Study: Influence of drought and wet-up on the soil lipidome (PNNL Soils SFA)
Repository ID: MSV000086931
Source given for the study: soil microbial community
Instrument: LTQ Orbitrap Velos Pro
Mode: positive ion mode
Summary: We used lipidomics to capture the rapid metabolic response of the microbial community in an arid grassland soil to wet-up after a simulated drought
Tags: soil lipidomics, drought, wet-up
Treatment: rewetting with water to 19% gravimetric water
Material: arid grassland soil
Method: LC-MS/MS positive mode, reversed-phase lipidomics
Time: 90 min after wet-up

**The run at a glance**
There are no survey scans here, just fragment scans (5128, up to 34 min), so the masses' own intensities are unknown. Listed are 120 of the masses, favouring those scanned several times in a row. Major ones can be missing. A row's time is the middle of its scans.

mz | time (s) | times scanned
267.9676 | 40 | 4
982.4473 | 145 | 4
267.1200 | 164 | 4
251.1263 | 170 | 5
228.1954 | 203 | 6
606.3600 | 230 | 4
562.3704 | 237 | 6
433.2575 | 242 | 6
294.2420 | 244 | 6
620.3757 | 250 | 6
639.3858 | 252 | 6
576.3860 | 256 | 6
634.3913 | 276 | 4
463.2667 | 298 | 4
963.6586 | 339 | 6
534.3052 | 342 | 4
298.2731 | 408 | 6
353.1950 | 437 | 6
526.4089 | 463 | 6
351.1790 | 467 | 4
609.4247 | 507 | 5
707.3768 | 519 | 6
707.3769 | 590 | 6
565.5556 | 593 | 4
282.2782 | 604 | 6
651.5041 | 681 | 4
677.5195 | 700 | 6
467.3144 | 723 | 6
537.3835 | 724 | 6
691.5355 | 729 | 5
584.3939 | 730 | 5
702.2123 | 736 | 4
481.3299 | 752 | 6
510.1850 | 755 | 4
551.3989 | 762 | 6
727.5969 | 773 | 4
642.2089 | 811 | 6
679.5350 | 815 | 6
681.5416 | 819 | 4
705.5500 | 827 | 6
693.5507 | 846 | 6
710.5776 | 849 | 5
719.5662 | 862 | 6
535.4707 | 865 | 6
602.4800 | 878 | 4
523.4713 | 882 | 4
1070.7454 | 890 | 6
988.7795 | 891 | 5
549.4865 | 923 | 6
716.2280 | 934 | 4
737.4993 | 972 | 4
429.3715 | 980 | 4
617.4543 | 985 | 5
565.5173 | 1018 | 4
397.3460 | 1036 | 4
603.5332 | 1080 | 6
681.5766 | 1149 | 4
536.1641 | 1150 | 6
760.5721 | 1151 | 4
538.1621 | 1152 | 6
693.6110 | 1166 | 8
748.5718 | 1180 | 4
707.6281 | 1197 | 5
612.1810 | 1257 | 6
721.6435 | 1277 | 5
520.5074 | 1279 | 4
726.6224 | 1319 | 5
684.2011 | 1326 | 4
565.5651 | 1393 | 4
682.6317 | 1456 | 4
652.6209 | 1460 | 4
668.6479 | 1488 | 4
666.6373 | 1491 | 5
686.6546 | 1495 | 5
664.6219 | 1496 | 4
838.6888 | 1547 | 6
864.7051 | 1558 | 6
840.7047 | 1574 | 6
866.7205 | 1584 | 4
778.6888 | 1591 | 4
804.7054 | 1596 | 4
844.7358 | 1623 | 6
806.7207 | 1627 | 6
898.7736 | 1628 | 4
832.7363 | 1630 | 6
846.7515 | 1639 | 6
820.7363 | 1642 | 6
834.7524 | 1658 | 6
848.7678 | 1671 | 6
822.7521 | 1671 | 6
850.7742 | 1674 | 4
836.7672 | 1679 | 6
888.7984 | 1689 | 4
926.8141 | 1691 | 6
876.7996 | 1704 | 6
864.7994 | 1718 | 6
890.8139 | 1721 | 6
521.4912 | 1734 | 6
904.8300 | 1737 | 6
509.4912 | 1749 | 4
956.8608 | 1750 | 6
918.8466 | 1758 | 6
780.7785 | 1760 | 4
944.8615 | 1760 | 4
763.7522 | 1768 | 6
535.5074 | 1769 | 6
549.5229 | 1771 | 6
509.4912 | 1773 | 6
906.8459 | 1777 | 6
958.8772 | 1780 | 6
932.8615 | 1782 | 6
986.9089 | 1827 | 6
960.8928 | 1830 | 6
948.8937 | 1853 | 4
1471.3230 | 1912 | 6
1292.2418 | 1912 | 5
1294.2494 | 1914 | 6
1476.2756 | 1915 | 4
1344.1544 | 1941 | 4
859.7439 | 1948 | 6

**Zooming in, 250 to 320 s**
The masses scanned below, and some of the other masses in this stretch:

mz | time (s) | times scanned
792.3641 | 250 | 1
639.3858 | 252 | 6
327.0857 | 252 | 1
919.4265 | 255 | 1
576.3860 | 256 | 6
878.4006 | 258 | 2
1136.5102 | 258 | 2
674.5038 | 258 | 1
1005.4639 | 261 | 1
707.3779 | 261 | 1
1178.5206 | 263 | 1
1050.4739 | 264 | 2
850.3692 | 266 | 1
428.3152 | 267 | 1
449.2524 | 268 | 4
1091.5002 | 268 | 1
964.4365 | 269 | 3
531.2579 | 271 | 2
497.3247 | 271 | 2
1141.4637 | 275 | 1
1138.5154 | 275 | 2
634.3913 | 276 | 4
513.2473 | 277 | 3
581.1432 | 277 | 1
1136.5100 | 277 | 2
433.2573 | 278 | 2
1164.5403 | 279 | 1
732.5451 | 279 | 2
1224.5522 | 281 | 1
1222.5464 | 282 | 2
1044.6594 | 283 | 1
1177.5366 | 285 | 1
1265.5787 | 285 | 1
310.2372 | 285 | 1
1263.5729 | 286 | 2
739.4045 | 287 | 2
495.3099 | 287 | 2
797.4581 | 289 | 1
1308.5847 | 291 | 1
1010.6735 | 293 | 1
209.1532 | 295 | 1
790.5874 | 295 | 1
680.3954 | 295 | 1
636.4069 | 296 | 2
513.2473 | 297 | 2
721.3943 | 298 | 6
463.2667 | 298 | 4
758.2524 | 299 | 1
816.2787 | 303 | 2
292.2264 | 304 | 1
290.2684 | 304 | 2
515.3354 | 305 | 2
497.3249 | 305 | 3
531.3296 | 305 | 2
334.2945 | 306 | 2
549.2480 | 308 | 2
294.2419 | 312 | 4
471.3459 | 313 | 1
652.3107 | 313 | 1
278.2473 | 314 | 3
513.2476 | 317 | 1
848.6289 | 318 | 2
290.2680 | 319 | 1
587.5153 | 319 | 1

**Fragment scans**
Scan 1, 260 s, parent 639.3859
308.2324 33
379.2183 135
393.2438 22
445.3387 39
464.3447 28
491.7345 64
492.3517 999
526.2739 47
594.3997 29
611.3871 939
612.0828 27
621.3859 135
Best ion formula, uncertain: C34H51N6O6+. This scan alone may not settle the call.
Assigned peaks:
- 611.3871 C33H51N6O5+
- 492.3517 C26H46N5O4+

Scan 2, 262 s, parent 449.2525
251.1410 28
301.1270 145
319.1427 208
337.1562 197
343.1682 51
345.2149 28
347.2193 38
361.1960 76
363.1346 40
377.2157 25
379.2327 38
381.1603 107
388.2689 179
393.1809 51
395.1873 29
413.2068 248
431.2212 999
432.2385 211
Composition C25H37O7+; not identified further. This scan alone may not settle the call. Some main peaks are unassigned, so the spectrum may be mixed.

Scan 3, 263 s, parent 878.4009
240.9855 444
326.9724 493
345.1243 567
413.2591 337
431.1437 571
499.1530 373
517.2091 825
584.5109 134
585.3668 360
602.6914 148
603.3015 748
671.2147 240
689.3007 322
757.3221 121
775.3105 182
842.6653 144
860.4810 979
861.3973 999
Best ion formula, uncertain: C40H64NO20+. Another ion of the same compound would help confirm this.
Assigned peaks:
- 861.3973 C40H63NO19+•
- 757.3221 C36H53O17+
- 689.3007 C32H49O16+
- 603.3015 C29H47O13+
- 585.3668 C34H51NO7+•
- 517.2091 C20H37O15+
- 499.1530 C18H29NO15+•
- 431.1437 C33H19O+

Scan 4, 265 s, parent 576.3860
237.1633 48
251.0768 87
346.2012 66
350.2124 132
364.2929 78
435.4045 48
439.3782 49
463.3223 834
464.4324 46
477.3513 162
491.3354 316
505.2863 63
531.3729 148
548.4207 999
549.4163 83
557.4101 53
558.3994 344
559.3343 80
Best ion formula, uncertain: C29H50N7O5+. This scan alone may not settle the call.

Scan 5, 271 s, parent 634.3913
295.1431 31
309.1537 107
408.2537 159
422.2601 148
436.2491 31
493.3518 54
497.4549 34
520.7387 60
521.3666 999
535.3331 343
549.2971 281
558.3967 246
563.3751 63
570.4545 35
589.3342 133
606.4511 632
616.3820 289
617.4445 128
Best ion formula, uncertain: C31H52N7O7+. This scan alone may not settle the call.
Assigned peaks:
- 616.3820 C31H50N7O6+
- 589.3342 C29H45N6O7+
- 535.3331 C27H45N5O6+•
- 422.2601 C17H36N5O7+

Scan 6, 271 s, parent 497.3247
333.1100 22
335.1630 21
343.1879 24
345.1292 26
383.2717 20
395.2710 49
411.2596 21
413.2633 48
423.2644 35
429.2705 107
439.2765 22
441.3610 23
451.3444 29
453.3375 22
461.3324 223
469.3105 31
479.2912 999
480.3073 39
Composition C31H45O5+; not identified further. This scan alone may not settle the call. Some main peaks are unassigned, so the spectrum may be mixed.

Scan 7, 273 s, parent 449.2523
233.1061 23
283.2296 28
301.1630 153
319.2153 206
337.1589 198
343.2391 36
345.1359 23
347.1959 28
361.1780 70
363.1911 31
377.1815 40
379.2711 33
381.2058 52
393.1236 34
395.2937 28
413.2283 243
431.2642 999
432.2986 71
Composition C25H37O7+; not identified further. This scan alone may not settle the call. Some main peaks are unassigned, so the spectrum may be mixed.

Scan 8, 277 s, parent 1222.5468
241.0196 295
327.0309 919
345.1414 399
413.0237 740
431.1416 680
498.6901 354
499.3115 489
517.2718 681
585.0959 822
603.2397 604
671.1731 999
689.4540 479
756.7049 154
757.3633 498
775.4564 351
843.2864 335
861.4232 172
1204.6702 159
Best ion formula, uncertain: C56H88NO28+. Another ion of the same compound would help confirm this.
Assigned peaks:
- 861.4232 C45H65O16+
- 843.2864 C38H51O21+
- 775.4564 C43H67O12+
- 757.3633 C37H57O16+
- 517.2718 C36H37O3+
- 499.3115 C23H47O11+
- 431.1416 C33H19O+
- 345.1414 C15H23NO8+•
- 241.0196 C6H9O10+

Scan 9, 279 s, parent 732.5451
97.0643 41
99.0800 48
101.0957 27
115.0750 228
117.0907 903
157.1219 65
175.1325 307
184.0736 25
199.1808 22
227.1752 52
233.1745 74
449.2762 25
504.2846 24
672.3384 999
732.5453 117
Composition C36H78NO13+; not identified further. Class: Organooxygen compounds.
Assigned peaks:
- 732.5453 precursor
- 233.1745 C12H25O4+
- 175.1325 C9H19O3+
- 157.1219 C9H17O2+
- 117.0907 C6H13O2+
- 115.0750 C6H11O2+
- 99.0800 C6H11O+
- 97.0643 C6H9O+

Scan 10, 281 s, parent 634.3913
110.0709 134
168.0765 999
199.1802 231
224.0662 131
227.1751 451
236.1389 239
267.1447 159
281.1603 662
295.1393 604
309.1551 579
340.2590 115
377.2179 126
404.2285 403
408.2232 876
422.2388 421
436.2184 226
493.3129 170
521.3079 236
Likely formula C31H51N7O7 ([M+H]+, ion C31H52N7O7+).
Assigned peaks:
- 521.3079 C25H41N6O6+
- 436.2184 C20H30N5O6+
- 422.2388 C20H32N5O5+
- 408.2232 C19H30N5O5+
- 404.2285 C20H30N5O4+
- 377.2179 C19H29N4O4+
- 340.2590 C18H34N3O3+
- 309.1551 C14H21N4O4+
- 295.1393 C13H19N4O4+
- 281.1603 C13H21N4O3+
- 267.1447 C12H19N4O3+
- 236.1389 C12H18N3O2+
- 227.1751 C12H23N2O2+
- 199.1802 C11H23N2O+
- 168.0765 C7H10N3O2+
- 110.0709 C5H8N3+

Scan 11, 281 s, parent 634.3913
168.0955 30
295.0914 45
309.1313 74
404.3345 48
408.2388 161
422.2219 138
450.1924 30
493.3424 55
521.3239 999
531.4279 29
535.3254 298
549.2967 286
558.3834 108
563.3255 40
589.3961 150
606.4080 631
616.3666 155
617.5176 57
Best ion formula, uncertain: C31H52N7O7+. This scan alone may not settle the call.
Assigned peaks:
- 589.3961 C30H51N7O5+•
- 521.3239 C29H41N6O3+

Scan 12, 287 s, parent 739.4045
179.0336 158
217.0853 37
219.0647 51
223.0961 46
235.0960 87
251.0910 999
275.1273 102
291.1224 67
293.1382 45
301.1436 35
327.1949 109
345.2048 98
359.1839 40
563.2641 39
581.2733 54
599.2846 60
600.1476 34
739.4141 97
Best ion formula, uncertain: C43H55N4O7+. Another ion of the same compound would help confirm this.
Assigned peaks:
- 599.2846 C34H39N4O6+
- 581.2733 C34H37N4O5+
- 327.1949 C21H27O3+
- 219.0647 C12H11O4+
- 179.0336 C9H7O4+

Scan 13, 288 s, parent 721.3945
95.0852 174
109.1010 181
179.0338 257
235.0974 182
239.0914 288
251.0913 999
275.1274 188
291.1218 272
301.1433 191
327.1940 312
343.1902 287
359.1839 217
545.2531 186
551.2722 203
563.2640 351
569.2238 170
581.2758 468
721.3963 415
Best ion formula, uncertain: C43H53N4O6+. This scan alone may not settle the call.
Assigned peaks:
- 721.3963 precursor
- 581.2758 C34H37N4O5+
- 563.2640 C34H35N4O4+
- 545.2531 C34H33N4O3+
- 327.1940 C21H27O3+
- 235.0974 C14H11N4+
- 109.1010 C8H13+
- 95.0852 C7H11+

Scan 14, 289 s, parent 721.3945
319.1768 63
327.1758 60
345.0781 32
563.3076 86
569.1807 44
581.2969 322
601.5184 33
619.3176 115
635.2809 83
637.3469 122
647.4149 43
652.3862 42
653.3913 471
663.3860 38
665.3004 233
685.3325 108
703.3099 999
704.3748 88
Best ion formula, uncertain: C43H53N4O6+. Some main peaks are unassigned, so the spectrum may be mixed.

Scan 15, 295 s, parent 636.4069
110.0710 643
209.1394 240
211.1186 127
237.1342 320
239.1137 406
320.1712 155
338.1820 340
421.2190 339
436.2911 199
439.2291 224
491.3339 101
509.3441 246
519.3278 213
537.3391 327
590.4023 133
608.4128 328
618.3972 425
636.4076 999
Likely formula C31H53N7O7 ([M+H]+, ion C31H54N7O7+).
Assigned peaks:
- 636.4076 precursor
- 618.3972 C31H52N7O6+
- 608.4128 C30H54N7O6+
- 590.4023 C30H52N7O5+
- 537.3391 C26H45N6O6+
- 439.2291 C19H31N6O6+
- 436.2911 C22H38N5O4+
- 338.1820 C15H24N5O4+
- 320.1712 C15H22N5O3+
- 239.1137 C10H15N4O3+
- 237.1342 C11H17N4O2+
- 211.1186 C9H15N4O2+
- 209.1394 C10H17N4O+
- 110.0710 C5H8N3+

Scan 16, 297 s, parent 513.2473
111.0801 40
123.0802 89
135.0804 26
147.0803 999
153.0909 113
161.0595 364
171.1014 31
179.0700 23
Ranked ion formulas (unconfirmed): C29H37O8+, score 0.80. Under C29H37O8+: assigned product ions: 161.0595 C10H9O2+, 153.0909 C9H13O2+, 147.0803 C10H11O+, 123.0802 C8H11O+, 111.0801 C7H11O+.

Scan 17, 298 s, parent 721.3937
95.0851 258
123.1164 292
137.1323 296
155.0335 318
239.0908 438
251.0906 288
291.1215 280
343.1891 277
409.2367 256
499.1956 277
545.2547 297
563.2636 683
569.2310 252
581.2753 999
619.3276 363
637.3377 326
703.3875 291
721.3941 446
Best ion formula, uncertain: C43H53N4O6+. This scan alone may not settle the call.
Assigned peaks:
- 721.3941 precursor
- 619.3276 C38H43N4O4+
- 581.2753 C34H37N4O5+
- 563.2636 C34H35N4O4+
- 545.2547 C34H33N4O3+
- 499.1956 C28H27N4O5+
- 291.1215 C16H19O5+
- 251.0906 C13H15O5+
- 155.0335 C7H7O4+
- 137.1323 C10H17+
- 123.1164 C9H15+
- 95.0851 C7H11+

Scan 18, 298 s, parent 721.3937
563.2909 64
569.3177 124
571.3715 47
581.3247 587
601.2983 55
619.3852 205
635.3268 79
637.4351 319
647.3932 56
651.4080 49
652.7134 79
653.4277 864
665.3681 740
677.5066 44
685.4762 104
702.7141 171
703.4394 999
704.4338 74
Best ion formula, uncertain: C43H53N4O6+. This scan alone may not settle the call. Some main peaks are unassigned, so the spectrum may be mixed.

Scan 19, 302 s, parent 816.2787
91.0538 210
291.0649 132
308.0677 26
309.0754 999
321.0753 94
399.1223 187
Best ion formula, uncertain: C50H42NO10+.
Possible structures for C50H38O10 [M+NH4]+ (probability):
- 0.45 O=C(Cc1ccccc1)Oc1c(OC(=O)Cc2ccccc2)c(-c2ccc(O)cc2)c(OC(=O)Cc2ccccc2)c(OC(=O)Cc2ccccc2)c1-c1ccc(O)cc1
- 0.55 none of these
Assigned peaks:
- 399.1223 C25H19O5+
- 321.0753 C19H13O5+
- 309.0754 C18H13O5+
- 291.0649 C18H11O4+
- 91.0538 C7H7+

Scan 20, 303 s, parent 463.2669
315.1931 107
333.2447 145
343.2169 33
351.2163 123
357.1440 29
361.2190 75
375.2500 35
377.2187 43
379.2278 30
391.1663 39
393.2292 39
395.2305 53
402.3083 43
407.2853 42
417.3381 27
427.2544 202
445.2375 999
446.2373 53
Composition C26H39O7+; not identified further. This scan alone may not settle the call. Some main peaks are unassigned, so the spectrum may be mixed.

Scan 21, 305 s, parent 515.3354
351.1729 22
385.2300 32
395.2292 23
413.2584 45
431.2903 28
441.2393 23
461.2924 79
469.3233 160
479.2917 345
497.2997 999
Composition C31H47O6+; not identified further. This scan alone may not settle the call. Some main peaks are unassigned, so the spectrum may be mixed.

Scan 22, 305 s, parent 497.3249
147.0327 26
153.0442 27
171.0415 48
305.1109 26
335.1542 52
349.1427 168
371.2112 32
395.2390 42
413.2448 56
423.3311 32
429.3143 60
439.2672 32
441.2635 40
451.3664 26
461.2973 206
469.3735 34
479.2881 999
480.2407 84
Composition C31H45O5+; not identified further. This scan alone may not settle the call. Some main peaks are unassigned, so the spectrum may be mixed.

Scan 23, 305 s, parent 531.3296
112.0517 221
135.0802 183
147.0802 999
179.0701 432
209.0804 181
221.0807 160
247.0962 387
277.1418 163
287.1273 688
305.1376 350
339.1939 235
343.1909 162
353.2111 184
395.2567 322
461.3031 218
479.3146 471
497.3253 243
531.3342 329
Best ion formula, uncertain: C31H47O7+.
Assigned peaks:
- 531.3342 precursor
- 395.2567 C26H35O3+
- 353.2111 C23H29O3+
- 343.1909 C21H27O4+
- 339.1939 C22H27O3+
- 305.1376 C17H21O5+
- 287.1273 C17H19O4+
- 277.1418 C16H21O4+
- 247.0962 C14H15O4+
- 221.0807 C12H13O4+
- 209.0804 C11H13O4+
- 179.0701 C10H11O3+
- 147.0802 C10H11O+
- 135.0802 C9H11O+

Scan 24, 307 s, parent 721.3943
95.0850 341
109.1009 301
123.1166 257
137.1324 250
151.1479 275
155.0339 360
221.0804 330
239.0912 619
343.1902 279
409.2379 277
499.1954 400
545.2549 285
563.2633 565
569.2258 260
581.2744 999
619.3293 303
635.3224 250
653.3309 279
Best ion formula, uncertain: C43H53N4O6+. This scan alone may not settle the call.
Assigned peaks:
- 653.3309 C38H45N4O6+
- 619.3293 C38H43N4O4+
- 581.2744 C34H37N4O5+
- 563.2633 C34H35N4O4+
- 545.2549 C34H33N4O3+
- 499.1954 C28H27N4O5+
- 151.1479 C11H19+
- 137.1324 C10H17+
- 123.1166 C9H15+
- 109.1009 C8H13+
- 95.0850 C7H11+

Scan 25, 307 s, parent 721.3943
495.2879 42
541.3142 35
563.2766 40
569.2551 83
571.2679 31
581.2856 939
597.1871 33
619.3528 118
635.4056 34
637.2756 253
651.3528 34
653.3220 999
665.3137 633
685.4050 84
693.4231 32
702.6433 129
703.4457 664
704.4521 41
Best ion formula, uncertain: C43H53N4O6+.
Assigned peaks:
- 653.3220 C42H43N3O4+•
- 619.3528 C40H47N2O4+
- 581.2856 C37H41O6+
- 495.2879 C34H39O3+

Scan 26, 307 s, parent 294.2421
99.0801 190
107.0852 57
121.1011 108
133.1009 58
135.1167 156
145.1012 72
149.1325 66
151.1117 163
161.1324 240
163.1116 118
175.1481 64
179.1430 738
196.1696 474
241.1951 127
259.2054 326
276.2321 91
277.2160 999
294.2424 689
Tentatively the lipid FA 18:3;O amide (C18H31NO2, [M+H]+).
Assigned peaks:
- 294.2424 precursor
- 277.2160 C18H29O2+
- 276.2321 C18H30NO+
- 259.2054 C18H27O+
- 241.1951 C18H25+
- 196.1696 C12H22NO+
- 179.1430 C12H19O+
- 175.1481 C13H19+
- 163.1116 C11H15O+
- 161.1324 C12H17+
- 151.1117 C10H15O+
- 149.1325 C11H17+
- 145.1012 C11H13+
- 135.1167 C10H15+
- 133.1009 C10H13+
- 121.1011 C9H13+
- 107.0852 C8H11+
- 99.0801 C6H11O+

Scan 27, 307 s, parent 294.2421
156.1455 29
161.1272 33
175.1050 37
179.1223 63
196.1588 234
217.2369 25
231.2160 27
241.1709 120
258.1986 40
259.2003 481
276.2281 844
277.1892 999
Best ion formula, uncertain: C18H32NO2+. This scan alone may not settle the call. Some main peaks are unassigned, so the spectrum may be mixed.

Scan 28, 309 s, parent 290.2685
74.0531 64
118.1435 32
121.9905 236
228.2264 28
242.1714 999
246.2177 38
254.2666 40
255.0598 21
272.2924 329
Best ion formula, uncertain: C16H36NO3+. This scan alone may not settle the call. Some main peaks are unassigned, so the spectrum may be mixed.

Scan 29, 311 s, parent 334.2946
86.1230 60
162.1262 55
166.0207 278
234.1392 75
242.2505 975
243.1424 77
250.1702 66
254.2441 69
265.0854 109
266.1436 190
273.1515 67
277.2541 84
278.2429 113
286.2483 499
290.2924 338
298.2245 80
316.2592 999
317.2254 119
Best ion formula, uncertain: C18H40NO4+.

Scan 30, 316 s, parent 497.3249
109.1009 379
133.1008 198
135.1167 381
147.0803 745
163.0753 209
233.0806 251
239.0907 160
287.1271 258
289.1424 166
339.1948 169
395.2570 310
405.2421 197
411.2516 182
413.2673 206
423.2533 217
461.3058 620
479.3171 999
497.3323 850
By mass alone: 135.1167 C10H15+, 133.1008 C10H13+, 109.1009 C8H13+.

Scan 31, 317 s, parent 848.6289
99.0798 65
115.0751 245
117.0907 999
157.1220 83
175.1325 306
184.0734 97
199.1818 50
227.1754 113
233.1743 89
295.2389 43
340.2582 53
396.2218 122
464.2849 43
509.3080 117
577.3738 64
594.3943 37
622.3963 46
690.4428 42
[M+NH4]+ of C42H86O15, probably CC(O)COC(C)COC(C)COC(C)COC(C)COC(C)COC(C)COC(C)COC(C)COC(C)COC(C)COC(C)COC(C)COC(C)CO. Class: Organooxygen compounds.
Possible structures for C42H86O15 [M+NH4]+ (probability):
- 0.73 CC(O)COC(C)COC(C)COC(C)COC(C)COC(C)COC(C)COC(C)COC(C)COC(C)COC(C)COC(C)COC(C)COC(C)CO
- 0.27 none of these
Assigned peaks:
- 464.2849 C22H42NO9+
- 396.2218 C17H34NO9+
- 233.1743 C12H25O4+
- 175.1325 C9H19O3+
- 157.1220 C9H17O2+
- 117.0907 C6H13O2+
- 115.0751 C6H11O2+
- 99.0798 C6H11O+

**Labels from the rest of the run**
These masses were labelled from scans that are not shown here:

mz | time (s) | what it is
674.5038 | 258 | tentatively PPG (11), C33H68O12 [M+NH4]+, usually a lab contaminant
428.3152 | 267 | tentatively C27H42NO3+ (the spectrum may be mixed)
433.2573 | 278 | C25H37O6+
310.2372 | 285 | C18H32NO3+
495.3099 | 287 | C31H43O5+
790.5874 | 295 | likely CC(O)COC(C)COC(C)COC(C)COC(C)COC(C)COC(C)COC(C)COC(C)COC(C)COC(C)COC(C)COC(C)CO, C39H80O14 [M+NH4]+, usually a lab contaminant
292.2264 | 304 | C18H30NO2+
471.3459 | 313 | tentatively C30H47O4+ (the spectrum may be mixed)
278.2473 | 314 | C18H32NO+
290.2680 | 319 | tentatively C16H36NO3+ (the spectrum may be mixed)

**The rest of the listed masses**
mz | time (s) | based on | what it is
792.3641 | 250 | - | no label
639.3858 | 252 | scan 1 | tentatively C34H51N6O6+
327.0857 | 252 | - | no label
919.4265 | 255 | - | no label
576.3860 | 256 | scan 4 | tentatively C29H50N7O5+
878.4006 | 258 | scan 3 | tentatively C40H64NO20+
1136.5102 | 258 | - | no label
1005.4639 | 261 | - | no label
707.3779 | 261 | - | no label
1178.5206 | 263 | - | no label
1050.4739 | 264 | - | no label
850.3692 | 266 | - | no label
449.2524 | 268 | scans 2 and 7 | probably C25H37O7+ (the spectrum may be mixed)
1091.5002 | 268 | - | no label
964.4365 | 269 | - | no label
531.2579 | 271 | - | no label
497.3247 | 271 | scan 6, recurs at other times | probably C31H45O5+ (the spectrum may be mixed) (perhaps background, or a peak's tail)
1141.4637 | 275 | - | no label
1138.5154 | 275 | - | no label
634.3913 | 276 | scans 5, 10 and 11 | probably C31H51N7O7 [M+H]+
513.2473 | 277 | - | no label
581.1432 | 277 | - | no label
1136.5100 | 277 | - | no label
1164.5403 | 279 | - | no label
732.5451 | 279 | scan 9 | C36H78NO13+
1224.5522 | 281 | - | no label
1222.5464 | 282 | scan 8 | tentatively C56H88NO28+
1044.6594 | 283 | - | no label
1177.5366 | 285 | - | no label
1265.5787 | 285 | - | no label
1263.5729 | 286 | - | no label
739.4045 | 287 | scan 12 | tentatively C43H55N4O7+
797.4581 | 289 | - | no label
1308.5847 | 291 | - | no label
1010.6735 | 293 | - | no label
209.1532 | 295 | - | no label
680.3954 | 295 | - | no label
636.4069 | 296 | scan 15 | probably C31H53N7O7 [M+H]+
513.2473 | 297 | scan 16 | no label
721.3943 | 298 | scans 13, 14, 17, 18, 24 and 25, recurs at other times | tentatively C43H53N4O6+ (perhaps background, or a peak's tail)
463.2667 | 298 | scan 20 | probably C26H39O7+ (the spectrum may be mixed)
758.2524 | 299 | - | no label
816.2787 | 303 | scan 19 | tentatively C50H42NO10+
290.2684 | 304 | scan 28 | tentatively C16H36NO3+ (the spectrum may be mixed)
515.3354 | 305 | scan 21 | probably C31H47O6+ (the spectrum may be mixed)
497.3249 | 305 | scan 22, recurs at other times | probably C31H45O5+ (the spectrum may be mixed) (perhaps background, or a peak's tail)
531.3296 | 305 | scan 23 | tentatively C31H47O7+
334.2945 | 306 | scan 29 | tentatively C18H40NO4+
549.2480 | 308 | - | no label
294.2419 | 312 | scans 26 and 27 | tentatively FA 18:3;O amide, C18H31NO2 [M+H]+
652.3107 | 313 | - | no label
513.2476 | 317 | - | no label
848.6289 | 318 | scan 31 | likely CC(O)COC(C)COC(C)COC(C)COC(C)COC(C)COC(C)COC(C)COC(C)COC(C)COC(C)COC(C)COC(C)COC(C)CO, C42H86O15 [M+NH4]+, usually a lab contaminant
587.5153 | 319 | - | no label